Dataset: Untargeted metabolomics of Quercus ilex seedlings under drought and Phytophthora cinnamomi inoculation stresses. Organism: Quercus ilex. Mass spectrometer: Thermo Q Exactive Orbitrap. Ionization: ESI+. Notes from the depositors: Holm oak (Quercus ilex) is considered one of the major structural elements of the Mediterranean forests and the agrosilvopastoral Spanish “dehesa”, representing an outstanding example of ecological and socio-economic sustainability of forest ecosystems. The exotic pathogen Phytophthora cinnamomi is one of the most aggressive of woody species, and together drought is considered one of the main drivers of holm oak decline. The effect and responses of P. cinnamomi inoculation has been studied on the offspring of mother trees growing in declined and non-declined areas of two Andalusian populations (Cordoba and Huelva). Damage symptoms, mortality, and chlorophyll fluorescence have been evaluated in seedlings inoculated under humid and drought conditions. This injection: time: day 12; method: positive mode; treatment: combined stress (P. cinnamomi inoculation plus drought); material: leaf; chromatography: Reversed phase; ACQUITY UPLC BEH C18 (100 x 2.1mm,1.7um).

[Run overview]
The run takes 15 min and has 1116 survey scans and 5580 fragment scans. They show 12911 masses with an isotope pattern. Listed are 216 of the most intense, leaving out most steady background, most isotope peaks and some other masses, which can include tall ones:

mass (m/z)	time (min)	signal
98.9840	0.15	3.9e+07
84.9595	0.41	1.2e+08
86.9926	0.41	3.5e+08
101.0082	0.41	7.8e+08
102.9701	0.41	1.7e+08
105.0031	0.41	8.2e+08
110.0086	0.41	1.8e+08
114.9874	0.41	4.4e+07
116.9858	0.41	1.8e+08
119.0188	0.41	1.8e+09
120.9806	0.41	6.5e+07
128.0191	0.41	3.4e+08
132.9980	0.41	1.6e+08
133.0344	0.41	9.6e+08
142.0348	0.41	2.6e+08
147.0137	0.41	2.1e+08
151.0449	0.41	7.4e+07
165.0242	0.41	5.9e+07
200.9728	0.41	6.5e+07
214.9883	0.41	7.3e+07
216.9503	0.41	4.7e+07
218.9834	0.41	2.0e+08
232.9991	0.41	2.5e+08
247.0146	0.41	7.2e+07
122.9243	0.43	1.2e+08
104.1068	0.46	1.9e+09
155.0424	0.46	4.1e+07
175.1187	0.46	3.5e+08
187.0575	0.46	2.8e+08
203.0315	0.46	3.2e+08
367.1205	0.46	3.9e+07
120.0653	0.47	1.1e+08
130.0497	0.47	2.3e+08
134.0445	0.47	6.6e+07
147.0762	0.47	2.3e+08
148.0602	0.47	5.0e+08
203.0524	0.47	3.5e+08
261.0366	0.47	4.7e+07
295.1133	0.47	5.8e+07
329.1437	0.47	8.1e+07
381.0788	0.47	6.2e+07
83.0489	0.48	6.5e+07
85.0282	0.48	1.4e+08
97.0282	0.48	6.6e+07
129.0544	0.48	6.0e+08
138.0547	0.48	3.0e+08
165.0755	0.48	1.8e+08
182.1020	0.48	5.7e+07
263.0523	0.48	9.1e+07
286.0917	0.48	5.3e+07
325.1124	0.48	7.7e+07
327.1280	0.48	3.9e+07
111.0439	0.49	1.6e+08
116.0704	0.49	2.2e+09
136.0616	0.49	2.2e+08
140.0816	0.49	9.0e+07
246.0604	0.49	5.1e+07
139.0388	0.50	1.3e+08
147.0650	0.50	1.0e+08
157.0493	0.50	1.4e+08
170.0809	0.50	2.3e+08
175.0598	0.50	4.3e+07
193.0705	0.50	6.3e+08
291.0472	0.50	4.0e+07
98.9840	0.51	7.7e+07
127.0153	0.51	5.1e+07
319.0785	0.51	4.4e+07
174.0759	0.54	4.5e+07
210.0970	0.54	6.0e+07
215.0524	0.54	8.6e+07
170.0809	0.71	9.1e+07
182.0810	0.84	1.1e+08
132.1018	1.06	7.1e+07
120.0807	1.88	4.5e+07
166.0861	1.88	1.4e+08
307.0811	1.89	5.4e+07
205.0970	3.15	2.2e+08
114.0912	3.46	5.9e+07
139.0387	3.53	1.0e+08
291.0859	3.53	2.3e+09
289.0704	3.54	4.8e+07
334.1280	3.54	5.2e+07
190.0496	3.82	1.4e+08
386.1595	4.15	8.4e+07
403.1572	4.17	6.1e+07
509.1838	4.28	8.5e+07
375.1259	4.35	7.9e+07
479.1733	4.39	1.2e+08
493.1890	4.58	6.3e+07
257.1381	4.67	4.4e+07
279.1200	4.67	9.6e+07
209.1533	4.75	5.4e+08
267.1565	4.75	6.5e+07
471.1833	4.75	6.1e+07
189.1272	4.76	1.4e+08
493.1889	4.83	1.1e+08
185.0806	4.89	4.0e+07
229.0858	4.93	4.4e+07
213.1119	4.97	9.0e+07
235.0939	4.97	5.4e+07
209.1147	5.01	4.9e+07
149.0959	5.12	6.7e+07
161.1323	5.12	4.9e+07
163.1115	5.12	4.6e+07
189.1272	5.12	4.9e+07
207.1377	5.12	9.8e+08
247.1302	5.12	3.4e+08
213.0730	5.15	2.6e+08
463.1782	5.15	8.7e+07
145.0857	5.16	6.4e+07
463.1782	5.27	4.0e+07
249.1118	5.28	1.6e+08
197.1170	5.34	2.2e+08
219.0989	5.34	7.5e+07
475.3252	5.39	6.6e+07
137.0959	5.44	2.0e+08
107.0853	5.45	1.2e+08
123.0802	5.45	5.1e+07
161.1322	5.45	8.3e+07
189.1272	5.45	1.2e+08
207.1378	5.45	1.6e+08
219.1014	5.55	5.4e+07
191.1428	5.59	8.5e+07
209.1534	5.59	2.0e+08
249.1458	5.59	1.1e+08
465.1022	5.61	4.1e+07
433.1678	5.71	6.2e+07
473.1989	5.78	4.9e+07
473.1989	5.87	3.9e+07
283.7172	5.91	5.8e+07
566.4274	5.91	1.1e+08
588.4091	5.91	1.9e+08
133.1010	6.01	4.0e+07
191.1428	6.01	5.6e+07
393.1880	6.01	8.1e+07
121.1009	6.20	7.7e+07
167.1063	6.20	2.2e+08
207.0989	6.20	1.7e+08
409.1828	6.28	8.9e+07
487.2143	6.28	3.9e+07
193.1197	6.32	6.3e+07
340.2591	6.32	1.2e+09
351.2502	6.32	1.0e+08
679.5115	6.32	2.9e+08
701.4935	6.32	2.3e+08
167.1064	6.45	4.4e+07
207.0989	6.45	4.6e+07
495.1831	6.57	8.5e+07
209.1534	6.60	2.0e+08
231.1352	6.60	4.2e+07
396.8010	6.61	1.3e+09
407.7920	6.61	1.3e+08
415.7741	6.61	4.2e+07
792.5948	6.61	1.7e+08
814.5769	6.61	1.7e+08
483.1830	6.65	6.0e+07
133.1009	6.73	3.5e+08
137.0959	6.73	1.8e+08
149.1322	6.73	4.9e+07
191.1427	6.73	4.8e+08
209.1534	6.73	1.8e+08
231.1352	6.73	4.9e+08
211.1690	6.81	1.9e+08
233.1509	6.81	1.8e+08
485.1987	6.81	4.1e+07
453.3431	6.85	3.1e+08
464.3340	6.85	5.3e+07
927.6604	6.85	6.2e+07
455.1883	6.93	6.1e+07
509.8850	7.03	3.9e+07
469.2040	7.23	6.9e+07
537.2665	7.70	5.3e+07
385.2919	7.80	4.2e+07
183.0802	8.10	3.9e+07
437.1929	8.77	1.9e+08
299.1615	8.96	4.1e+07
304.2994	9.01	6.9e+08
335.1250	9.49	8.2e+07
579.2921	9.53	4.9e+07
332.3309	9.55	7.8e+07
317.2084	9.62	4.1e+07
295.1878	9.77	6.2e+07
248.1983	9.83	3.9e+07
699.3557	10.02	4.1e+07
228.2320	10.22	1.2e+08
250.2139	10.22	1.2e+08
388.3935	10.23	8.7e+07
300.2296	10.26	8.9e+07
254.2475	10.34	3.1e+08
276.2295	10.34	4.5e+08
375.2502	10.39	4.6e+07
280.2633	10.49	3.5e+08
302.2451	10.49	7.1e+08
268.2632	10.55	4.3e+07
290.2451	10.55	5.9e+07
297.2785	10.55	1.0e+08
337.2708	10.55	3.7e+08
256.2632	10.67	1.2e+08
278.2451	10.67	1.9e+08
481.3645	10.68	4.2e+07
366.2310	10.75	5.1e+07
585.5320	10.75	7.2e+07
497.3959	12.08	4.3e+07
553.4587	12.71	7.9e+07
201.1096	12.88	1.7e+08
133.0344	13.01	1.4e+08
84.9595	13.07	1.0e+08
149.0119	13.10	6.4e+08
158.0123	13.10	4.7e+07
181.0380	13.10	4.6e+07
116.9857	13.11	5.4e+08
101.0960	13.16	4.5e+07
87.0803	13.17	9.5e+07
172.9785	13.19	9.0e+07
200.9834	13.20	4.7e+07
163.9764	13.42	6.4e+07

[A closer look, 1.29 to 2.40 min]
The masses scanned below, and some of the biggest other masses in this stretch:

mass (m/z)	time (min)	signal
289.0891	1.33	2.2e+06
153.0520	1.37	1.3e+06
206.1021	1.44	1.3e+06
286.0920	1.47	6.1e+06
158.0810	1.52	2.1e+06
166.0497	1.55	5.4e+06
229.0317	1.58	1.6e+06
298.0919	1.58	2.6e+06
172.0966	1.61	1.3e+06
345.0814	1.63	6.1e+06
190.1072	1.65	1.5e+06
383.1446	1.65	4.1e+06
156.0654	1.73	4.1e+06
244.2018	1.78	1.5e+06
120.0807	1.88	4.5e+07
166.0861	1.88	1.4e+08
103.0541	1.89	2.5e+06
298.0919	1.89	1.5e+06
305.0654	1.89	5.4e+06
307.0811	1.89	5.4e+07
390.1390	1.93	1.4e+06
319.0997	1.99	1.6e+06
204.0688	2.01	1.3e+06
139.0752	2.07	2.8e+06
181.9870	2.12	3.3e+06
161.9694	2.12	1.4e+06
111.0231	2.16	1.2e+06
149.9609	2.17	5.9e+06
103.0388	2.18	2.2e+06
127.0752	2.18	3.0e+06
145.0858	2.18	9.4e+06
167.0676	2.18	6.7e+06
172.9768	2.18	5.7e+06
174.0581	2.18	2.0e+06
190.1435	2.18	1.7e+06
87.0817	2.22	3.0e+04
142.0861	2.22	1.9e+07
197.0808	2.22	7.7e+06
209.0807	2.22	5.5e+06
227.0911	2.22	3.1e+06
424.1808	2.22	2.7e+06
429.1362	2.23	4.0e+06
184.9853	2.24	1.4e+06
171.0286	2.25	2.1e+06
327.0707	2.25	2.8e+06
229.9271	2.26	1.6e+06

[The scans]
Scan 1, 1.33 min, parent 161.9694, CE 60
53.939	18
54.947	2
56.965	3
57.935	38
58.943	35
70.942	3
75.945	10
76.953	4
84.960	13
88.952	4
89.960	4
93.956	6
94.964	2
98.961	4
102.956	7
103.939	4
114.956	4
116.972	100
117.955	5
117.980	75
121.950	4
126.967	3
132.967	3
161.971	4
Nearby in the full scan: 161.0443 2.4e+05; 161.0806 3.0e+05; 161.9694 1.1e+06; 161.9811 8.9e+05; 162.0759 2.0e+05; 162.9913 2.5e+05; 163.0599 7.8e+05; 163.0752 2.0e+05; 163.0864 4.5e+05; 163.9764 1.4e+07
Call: Likely inorganic or metal-containing ion. The spectrum may be mixed.

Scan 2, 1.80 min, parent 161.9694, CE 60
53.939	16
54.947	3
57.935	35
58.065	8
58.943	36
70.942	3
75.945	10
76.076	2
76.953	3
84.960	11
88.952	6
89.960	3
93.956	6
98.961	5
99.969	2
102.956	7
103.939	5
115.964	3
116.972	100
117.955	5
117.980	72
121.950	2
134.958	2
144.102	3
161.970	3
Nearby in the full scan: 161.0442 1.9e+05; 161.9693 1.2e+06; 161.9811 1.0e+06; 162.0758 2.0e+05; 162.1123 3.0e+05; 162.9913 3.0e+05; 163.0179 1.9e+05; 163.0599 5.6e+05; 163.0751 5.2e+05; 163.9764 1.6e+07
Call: Likely inorganic or metal-containing ion. The spectrum may be mixed.

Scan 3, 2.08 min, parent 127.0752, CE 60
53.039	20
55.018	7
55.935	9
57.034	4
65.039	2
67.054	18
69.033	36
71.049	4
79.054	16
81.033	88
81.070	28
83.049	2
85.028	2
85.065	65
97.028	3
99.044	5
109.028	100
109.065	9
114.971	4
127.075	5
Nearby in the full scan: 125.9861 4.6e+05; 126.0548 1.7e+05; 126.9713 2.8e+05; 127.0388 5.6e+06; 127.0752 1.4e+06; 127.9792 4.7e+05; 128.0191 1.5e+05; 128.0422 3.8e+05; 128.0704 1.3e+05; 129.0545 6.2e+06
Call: Likely formula C7H10O2 ([M+H]+, ion C7H11O2+). The spectrum may be mixed.
Assigned peaks: m/z 127.075 C7H11O2+ precursor | m/z 109.065 C7H9O+ loss of H2O | m/z 99.044 C5H7O2+ loss of C2H4 | m/z 85.065 C5H9O+ loss of C2H2O | m/z 81.070 C6H9+ loss of CH2O2 | m/z 81.033 C5H5O+ loss of C2H6O | m/z 79.054 C6H7+ loss of CH4O2 | m/z 71.049 C4H7O+ loss of C3H4O | m/z 69.033 C4H5O+ loss of C3H6O | m/z 67.054 C5H7+ loss of C2H4O2 | m/z 55.018 C3H3O+ loss of C4H8O | m/z 53.039 C4H5+ loss of C3H6O2
Possible structures for C7H10O2 [M+H]+ (probability): 2-(Ethoxymethyl)furan, CCOCc1ccco1: 0.19 | 6-oxohept-3-enal, CC(=O)CC=CCC=O: 0.19 | 4-hydroxyhepta-3,5-dien-2-one, CC=CC(O)=CC(C)=O: 0.12 | not listed: 0.50

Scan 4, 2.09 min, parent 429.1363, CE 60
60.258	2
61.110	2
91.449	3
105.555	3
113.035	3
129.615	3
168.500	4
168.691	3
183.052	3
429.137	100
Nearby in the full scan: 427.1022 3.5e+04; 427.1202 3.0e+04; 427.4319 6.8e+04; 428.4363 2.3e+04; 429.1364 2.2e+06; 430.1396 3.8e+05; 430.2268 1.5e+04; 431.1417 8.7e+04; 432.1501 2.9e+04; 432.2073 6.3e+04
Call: Ion formula C17H26NaO11+; adduct and structure open. This ion alone may not settle the call.

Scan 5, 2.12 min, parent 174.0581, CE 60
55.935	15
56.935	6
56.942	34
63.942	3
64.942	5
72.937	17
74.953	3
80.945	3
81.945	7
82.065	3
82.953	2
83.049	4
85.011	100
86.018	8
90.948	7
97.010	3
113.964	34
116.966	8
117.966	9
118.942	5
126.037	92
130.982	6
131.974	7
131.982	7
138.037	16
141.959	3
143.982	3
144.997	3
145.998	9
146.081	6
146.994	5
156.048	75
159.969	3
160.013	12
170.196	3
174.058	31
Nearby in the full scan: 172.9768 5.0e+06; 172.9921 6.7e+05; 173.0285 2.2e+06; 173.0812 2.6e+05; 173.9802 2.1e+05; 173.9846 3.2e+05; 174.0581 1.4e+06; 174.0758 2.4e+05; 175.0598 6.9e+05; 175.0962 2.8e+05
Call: Precursor loses H2O to 156.048, 2 H2O to 138.037. Formula: undetermined. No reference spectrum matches.

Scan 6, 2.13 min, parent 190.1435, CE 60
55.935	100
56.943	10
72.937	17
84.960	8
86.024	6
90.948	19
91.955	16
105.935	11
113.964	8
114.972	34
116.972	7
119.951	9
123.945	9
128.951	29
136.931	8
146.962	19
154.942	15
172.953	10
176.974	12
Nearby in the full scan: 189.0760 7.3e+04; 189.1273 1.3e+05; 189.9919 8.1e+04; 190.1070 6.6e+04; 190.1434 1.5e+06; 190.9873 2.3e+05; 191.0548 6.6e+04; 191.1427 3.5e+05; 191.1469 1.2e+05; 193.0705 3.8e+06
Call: Tentative composition C9H20NO3+. This spectrum alone may not be enough to confirm it. Some main peaks are unassigned, so the spectrum may be mixed.

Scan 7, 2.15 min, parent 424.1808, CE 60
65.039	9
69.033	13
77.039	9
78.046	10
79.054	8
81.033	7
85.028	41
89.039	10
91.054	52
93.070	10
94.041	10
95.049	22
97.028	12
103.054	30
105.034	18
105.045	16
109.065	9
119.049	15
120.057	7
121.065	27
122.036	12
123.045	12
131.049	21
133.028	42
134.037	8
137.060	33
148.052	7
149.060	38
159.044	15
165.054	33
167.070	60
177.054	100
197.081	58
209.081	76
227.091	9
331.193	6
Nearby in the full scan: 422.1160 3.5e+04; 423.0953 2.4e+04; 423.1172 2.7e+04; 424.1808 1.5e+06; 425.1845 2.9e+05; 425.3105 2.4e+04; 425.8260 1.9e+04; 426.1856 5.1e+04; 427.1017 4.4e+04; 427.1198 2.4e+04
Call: Tentatively COc1cc(C(O)C(CO)OC2OC(CO)C(O)C(O)C2O)cc(OC)c1O or a related isomer (C17H26O11, [M+NH4]+).
Assigned peaks: m/z 227.091 C11H15O5+ | m/z 209.081 C11H13O4+ | m/z 197.081 C10H13O4+ | m/z 177.054 C10H9O3+ | m/z 167.070 C9H11O3+ | m/z 165.054 C9H9O3+ | m/z 159.044 C10H7O2+ | m/z 149.060 C9H9O2+ | m/z 137.060 C8H9O2+ | m/z 133.028 C8H5O2+ | m/z 131.049 C9H7O+ | m/z 123.045 C7H7O2+ | m/z 122.036 C7H6O2+• | m/z 121.065 C8H9O+ | m/z 119.049 C8H7O+ | m/z 109.065 C7H9O+ | m/z 105.034 C7H5O+ | m/z 103.054 C8H7+ | m/z 97.028 C5H5O2+ | m/z 95.049 C6H7O+ | m/z 94.041 C6H6O+• | m/z 93.070 C7H9+ | m/z 91.054 C7H7+ | m/z 89.039 C7H5+ | m/z 85.028 C4H5O2+ | m/z 81.033 C5H5O+ | m/z 79.054 C6H7+ | m/z 78.046 C6H6+• | m/z 77.039 C6H5+ | m/z 69.033 C4H5O+ | m/z 65.039 C5H5+

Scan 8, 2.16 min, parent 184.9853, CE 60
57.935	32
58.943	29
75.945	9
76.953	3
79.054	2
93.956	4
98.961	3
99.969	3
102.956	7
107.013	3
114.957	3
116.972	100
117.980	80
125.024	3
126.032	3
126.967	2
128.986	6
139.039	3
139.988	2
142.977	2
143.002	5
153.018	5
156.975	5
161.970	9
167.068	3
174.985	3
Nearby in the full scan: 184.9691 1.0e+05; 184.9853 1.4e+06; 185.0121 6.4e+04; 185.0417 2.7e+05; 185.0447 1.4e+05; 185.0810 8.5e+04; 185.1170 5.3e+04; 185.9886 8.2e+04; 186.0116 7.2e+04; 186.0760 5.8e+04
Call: Likely inorganic or metal-containing ion.

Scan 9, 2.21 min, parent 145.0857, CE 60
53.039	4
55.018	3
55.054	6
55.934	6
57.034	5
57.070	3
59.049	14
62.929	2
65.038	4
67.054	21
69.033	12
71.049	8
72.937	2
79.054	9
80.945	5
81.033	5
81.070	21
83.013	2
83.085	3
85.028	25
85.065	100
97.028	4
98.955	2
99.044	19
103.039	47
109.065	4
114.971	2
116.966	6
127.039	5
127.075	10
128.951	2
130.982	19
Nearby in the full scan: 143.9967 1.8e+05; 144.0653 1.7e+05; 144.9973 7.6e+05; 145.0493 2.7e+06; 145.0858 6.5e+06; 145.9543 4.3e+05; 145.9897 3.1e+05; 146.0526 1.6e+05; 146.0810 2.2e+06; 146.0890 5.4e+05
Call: Likely formula C7H12O3 ([M+H]+, ion C7H13O3+).
Assigned peaks: m/z 127.075 C7H11O2+ loss of H2O | m/z 109.065 C7H9O+ loss of 2 H2O | m/z 103.039 C4H7O3+ loss of C3H6 | m/z 99.044 C5H7O2+ loss of C2H6O | m/z 85.065 C5H9O+ loss of C2H4O2 | m/z 85.028 C4H5O2+ loss of C3H8O | m/z 81.070 C6H9+ loss of CH2O2 + H2O | m/z 81.033 C5H5O+ | m/z 79.054 C6H7+ | m/z 71.049 C4H7O+ loss of C3H6O2 | m/z 69.033 C4H5O+ loss of C3H8O2 | m/z 67.054 C5H7+ loss of C2H6O3 | m/z 59.049 C3H7O+ loss of C4H6O2 | m/z 57.034 C3H5O+ loss of C4H8O2 | m/z 55.054 C4H7+ loss of C3H6O3

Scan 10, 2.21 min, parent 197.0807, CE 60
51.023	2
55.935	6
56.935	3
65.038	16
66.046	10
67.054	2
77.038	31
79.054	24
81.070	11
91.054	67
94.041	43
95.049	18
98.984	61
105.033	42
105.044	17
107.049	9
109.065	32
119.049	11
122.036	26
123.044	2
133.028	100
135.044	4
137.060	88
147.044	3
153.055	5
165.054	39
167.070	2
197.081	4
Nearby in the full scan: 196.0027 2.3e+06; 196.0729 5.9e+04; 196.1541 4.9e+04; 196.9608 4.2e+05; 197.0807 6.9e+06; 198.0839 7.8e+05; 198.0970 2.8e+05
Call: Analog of Dimethyl phthalate (COC(=O)c1ccccc1C(=O)OC); mass difference +2.0157, +H2. Ion C10H13O4+, neutral C10H12O4. The link is tentative.
Assigned peaks: m/z 197.081 C10H13O4+ precursor | m/z 165.054 C9H9O3+ loss of CH4O | m/z 137.060 C8H9O2+ loss of C2H4O2 | m/z 135.044 C8H7O2+ loss of C2H6O2 | m/z 133.028 C8H5O2+ | m/z 122.036 C7H6O2+• | m/z 109.065 C7H9O+ loss of C3H4O3 | m/z 107.049 C7H7O+ loss of C3H6O3 | m/z 105.033 C7H5O+ loss of C3H8O3 | m/z 95.049 C6H7O+ | m/z 94.041 C6H6O+• | m/z 91.054 C7H7+ | m/z 81.070 C6H9+ | m/z 79.054 C6H7+ | m/z 77.038 C6H5+ | m/z 51.023 C4H3+

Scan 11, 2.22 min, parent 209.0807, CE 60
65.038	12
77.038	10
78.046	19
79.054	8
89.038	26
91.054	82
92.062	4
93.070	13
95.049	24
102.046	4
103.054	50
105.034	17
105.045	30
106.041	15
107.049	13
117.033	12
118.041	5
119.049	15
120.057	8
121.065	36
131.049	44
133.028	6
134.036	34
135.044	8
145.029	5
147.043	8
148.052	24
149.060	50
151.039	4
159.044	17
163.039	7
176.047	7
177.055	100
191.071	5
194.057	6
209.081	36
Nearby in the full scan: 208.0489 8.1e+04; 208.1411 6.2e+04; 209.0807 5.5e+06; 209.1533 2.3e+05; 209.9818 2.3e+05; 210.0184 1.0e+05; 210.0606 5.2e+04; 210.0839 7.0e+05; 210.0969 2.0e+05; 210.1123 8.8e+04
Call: Ion formula C11H13O4+; adduct and structure open.
Assigned peaks: m/z 209.081 C11H13O4+ precursor | m/z 191.071 C11H11O3+ loss of H2O | m/z 177.055 C10H9O3+ loss of CH4O | m/z 163.039 C9H7O3+ loss of C2H6O | m/z 159.044 C10H7O2+ | m/z 149.060 C9H9O2+ loss of C2H4O2 | m/z 148.052 C9H8O2+• | m/z 147.043 C9H7O2+ loss of C2H6O2 | m/z 145.029 C9H5O2+ | m/z 135.044 C8H7O2+ loss of C3H6O2 | m/z 134.036 C8H6O2+• | m/z 133.028 C8H5O2+ loss of C3H8O2 | m/z 131.049 C9H7O+ loss of C2H6O3 | m/z 121.065 C8H9O+ loss of C3H4O3 | m/z 119.049 C8H7O+ loss of C3H6O3 | m/z 117.033 C8H5O+ loss of C3H8O3 | m/z 107.049 C7H7O+ | m/z 106.041 C7H6O+• | m/z 105.034 C7H5O+ | m/z 103.054 C8H7+ | m/z 95.049 C6H7O+ | m/z 93.070 C7H9+ | m/z 91.054 C7H7+ | m/z 89.038 C7H5+ | m/z 79.054 C6H7+ | m/z 78.046 C6H6+• | m/z 77.038 C6H5+ | m/z 65.038 C5H5+

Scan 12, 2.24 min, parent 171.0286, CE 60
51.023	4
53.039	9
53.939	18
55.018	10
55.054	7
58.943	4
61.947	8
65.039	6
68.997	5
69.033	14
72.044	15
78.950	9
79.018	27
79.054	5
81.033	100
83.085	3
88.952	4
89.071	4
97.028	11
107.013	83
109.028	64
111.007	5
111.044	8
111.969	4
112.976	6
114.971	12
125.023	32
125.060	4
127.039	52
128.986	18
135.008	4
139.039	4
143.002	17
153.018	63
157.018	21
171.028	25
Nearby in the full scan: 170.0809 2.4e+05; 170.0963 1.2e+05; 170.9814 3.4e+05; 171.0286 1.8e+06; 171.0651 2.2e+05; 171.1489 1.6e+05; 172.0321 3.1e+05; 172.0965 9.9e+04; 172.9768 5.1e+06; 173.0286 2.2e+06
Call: [M+H]+ of C7H6O5; best candidate, uncertain: Gallic acid, O=C(O)c1cc(O)c(O)c(O)c1.
Assigned peaks: m/z 171.028 C7H7O5+ precursor | m/z 153.018 C7H5O4+ loss of H2O | m/z 127.039 C6H7O3+ loss of CO2 | m/z 125.023 C6H5O3+ loss of CH2O2 | m/z 111.007 C5H3O3+ loss of C2H4O2 | m/z 109.028 C6H5O2+ loss of CH2O3 | m/z 97.028 C5H5O2+ loss of C2H2O3 | m/z 81.033 C5H5O+ loss of C2H2O4 | m/z 79.018 C5H3O+ loss of C2H4O4 | m/z 69.033 C4H5O+ | m/z 68.997 C3HO2+ | m/z 65.039 C5H5+ | m/z 55.054 C4H7+ | m/z 55.018 C3H3O+ | m/z 53.039 C4H5+
Possible structures for C7H6O5 [M+H]+ (probability): Gallic acid, O=C(O)c1cc(O)c(O)c(O)c1: 0.58 | not listed: 0.42

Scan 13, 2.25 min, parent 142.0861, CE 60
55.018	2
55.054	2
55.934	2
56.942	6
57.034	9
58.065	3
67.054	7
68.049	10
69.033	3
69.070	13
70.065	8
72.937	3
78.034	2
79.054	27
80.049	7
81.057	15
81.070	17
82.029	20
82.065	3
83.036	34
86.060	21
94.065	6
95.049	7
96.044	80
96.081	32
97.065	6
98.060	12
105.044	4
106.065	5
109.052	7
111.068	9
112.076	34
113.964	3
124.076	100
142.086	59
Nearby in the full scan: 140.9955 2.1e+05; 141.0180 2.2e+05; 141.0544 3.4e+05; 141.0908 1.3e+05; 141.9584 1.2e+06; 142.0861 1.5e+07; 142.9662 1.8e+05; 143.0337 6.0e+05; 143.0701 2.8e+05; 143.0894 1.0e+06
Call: Likely formula C7H11NO2 ([M+H]+, ion C7H12NO2+).
Assigned peaks: m/z 142.086 C7H12NO2+ precursor | m/z 124.076 C7H10NO+ loss of H2O | m/z 112.076 C6H10NO+ loss of CH2O | m/z 106.065 C7H8N+ loss of 2 H2O | m/z 98.060 C5H8NO+ loss of C2H4O | m/z 97.065 C6H9O+ loss of CH3NO | m/z 96.081 C6H10N+ loss of CH2O2 | m/z 96.044 C5H6NO+ loss of C2H6O | m/z 95.049 C6H7O+ loss of CH5NO | m/z 94.065 C6H8N+ loss of CH4O2 | m/z 86.060 C4H8NO+ loss of C3H4O | m/z 82.029 C4H4NO+ loss of C3H8O | m/z 81.070 C6H9+ loss of CH3NO2 | m/z 80.049 C5H6N+ loss of C2H6O2 | m/z 79.054 C6H7+ loss of CH5NO2 | m/z 70.065 C4H8N+ loss of C3H4O2 | m/z 69.070 C5H9+ loss of C2H3NO2 | m/z 68.049 C4H6N+ loss of C3H6O2 | m/z 67.054 C5H7+ loss of C2H5NO2 | m/z 57.034 C3H5O+ loss of C4H7NO
Possible structures for C7H11NO2 [M+H]+ (probability): CC(CO)C1C=CC(=O)N1 (in silico): 0.07 | 2-(1,3-oxazol-5-yl)butan-1-ol, CCC(CO)c1cnco1: 0.05 | 3-(3-hydroxypropylidene)pyrrolidin-2-one, O=C1NCCC1=CCCO: 0.03 | not listed: 0.85

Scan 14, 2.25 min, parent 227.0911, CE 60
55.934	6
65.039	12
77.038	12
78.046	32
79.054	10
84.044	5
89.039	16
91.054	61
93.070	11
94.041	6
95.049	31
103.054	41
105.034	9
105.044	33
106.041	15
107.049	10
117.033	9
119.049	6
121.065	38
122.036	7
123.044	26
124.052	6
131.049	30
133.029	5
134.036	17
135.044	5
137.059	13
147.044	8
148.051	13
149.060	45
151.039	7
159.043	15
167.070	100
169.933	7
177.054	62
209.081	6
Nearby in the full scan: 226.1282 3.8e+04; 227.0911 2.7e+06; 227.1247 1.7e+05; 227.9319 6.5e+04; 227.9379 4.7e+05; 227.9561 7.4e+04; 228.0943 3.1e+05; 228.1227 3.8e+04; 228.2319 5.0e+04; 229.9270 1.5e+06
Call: Likely formula C11H14O5 ([M+H]+, ion C11H15O5+).
Assigned peaks: m/z 209.081 C11H13O4+ loss of H2O | m/z 177.054 C10H9O3+ | m/z 167.070 C9H11O3+ loss of C2H4O2 | m/z 159.043 C10H7O2+ | m/z 151.039 C8H7O3+ loss of C3H8O2 | m/z 149.060 C9H9O2+ loss of C2H6O3 | m/z 148.051 C9H8O2+• | m/z 147.044 C9H7O2+ | m/z 137.059 C8H9O2+ loss of C3H6O3 | m/z 135.044 C8H7O2+ loss of C3H8O3 | m/z 134.036 C8H6O2+• | m/z 133.029 C8H5O2+ | m/z 131.049 C9H7O+ | m/z 123.044 C7H7O2+ | m/z 121.065 C8H9O+ | m/z 119.049 C8H7O+ | m/z 117.033 C8H5O+ | m/z 106.041 C7H6O+• | m/z 105.034 C7H5O+ | m/z 103.054 C8H7+ | m/z 95.049 C6H7O+ | m/z 93.070 C7H9+ | m/z 91.054 C7H7+ | m/z 89.039 C7H5+ | m/z 79.054 C6H7+ | m/z 78.046 C6H6+• | m/z 77.038 C6H5+ | m/z 65.039 C5H5+

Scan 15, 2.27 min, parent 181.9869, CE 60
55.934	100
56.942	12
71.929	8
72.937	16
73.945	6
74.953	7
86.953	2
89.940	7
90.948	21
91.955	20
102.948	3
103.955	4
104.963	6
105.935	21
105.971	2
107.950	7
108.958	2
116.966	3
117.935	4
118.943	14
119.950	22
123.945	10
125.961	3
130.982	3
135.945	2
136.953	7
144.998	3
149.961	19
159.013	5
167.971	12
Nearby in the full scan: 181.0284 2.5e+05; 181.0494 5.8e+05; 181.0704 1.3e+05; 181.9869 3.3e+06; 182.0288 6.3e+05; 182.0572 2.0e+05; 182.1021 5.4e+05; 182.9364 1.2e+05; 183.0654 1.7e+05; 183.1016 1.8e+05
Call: Likely inorganic or metal-containing ion.

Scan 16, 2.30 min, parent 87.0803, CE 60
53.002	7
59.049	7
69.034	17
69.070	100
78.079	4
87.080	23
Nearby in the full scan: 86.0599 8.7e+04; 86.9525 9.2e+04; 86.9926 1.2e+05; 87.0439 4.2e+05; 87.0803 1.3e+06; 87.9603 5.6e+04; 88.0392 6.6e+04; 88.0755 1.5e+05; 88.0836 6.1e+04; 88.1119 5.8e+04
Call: Likely formula C5H10O ([M+H]+, ion C5H11O+).
Assigned peaks: m/z 87.080 C5H11O+ precursor | m/z 69.070 C5H9+ loss of H2O | m/z 59.049 C3H7O+ loss of C2H4
Possible structures for C5H10O [M+H]+ (probability): Cyclopentanol, OC1CCCC1: 0.25 | 2-Methyltetrahydrofuran, CC1CCCO1: 0.05 | Isoprenol, C=C(C)CCO: 0.04 | Tetrahydropyran, C1CCOCC1: 0.03 | not listed: 0.63

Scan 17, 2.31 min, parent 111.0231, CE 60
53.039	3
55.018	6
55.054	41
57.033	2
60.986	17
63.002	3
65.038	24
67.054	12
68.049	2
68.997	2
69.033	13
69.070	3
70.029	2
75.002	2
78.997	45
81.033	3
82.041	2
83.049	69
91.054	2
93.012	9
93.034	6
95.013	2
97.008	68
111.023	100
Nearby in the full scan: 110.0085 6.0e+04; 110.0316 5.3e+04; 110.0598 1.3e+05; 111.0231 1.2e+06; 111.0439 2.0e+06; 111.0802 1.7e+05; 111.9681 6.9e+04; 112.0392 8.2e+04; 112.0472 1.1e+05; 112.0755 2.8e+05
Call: Precursor loses CH4O to 78.997. Formula: undetermined. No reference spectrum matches. The spectrum may be mixed.

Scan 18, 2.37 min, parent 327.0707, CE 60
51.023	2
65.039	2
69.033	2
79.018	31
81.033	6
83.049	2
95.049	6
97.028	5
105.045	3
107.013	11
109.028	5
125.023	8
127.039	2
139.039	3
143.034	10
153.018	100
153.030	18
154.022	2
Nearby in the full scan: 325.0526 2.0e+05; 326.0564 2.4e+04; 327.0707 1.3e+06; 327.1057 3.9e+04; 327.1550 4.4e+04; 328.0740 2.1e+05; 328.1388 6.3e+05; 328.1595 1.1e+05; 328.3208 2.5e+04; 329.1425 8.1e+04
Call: Likely formula C14H14O9 ([M+H]+, ion C14H15O9+).
Assigned peaks: m/z 153.018 C7H5O4+ | m/z 143.034 C6H7O4+ | m/z 125.023 C6H5O3+ | m/z 109.028 C6H5O2+ | m/z 97.028 C5H5O2+ | m/z 95.049 C6H7O+ | m/z 81.033 C5H5O+ | m/z 79.018 C5H3O+
Possible structures (probability): 3-Galloylshikimic acid, O=C(O)C1=CC(OC(=O)c2cc(O)c(O)c(O)c2)C(O)C(O)C1 as [M+H]+: 0.12 | Theogallin, O=C(OC1CC(O)(C(=O)O)CC(O)C1O)c1cc(O)c(O)c(O)c1 as [M+H-H2O]+: 0.08 | O=C(O)C1=CC(O)C(OC(=O)c2cc(O)c(O)c(O)c2)C(O)C1 as [M+H]+: 0.03 | not listed: 0.77

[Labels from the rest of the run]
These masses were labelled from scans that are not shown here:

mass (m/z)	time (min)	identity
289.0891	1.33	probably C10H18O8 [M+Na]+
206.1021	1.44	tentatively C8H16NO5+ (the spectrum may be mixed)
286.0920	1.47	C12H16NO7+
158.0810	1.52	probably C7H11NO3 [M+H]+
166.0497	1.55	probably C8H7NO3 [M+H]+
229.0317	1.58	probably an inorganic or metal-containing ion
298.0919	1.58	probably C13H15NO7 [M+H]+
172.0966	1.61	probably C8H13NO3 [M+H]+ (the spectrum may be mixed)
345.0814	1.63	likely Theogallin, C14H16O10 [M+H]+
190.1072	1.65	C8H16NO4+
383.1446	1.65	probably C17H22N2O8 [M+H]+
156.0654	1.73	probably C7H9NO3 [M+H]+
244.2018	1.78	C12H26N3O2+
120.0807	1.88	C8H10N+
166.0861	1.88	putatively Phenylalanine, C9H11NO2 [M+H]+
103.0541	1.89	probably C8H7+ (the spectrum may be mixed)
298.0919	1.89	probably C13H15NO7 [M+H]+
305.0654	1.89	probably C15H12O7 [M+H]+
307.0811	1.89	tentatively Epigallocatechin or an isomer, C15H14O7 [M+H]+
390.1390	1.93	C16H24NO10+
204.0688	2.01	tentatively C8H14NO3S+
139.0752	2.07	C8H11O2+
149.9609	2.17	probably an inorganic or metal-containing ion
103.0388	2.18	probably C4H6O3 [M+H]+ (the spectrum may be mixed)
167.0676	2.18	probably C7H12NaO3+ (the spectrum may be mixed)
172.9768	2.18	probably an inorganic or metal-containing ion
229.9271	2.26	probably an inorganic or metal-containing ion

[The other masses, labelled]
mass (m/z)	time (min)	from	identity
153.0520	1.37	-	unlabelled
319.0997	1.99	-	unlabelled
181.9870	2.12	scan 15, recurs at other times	probably an inorganic or metal-containing ion (perhaps background, or a peak's tail)
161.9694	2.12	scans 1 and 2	probably an inorganic or metal-containing ion
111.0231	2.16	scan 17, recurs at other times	unlabelled (perhaps background, or a peak's tail)
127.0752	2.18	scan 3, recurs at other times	probably C7H10O2 [M+H]+ (the spectrum may be mixed) (perhaps background, or a peak's tail)
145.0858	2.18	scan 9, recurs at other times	probably C7H12O3 [M+H]+ (perhaps background, or a peak's tail)
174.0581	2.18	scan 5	unlabelled
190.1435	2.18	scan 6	tentatively C9H20NO3+ (the spectrum may be mixed)
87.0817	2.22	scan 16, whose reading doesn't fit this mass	unlabelled
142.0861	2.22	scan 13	probably C7H11NO2 [M+H]+
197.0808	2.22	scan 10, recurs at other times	C10H13O4+ (perhaps background, or a peak's tail)
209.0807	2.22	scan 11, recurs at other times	C11H13O4+ (perhaps background, or a peak's tail)
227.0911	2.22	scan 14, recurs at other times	probably C11H14O5 [M+H]+ (perhaps background, or a peak's tail)
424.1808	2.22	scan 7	tentatively COc1cc(C(O)C(CO)OC2OC(CO)C(O)C(O)C2O)cc(OC)c1O or an isomer, C17H26O11 [M+NH4]+
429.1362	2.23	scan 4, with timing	probably [M+Na]+ of the molecule that gives 424.1808 (C17H26O11)
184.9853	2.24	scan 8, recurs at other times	probably an inorganic or metal-containing ion (perhaps background, or a peak's tail)
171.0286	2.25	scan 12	tentatively Gallic acid, C7H6O5 [M+H]+
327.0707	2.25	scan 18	probably C14H14O9 [M+H]+

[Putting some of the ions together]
- At 2.22 min, 2 masses probably come from one molecule, tentatively COc1cc(C(O)C(CO)OC2OC(CO)C(O)C(O)C2O)cc(OC)c1O or an isomer (C17H26O11): 424.1808 [M+NH4]+ and 429.1362 [M+Na]+.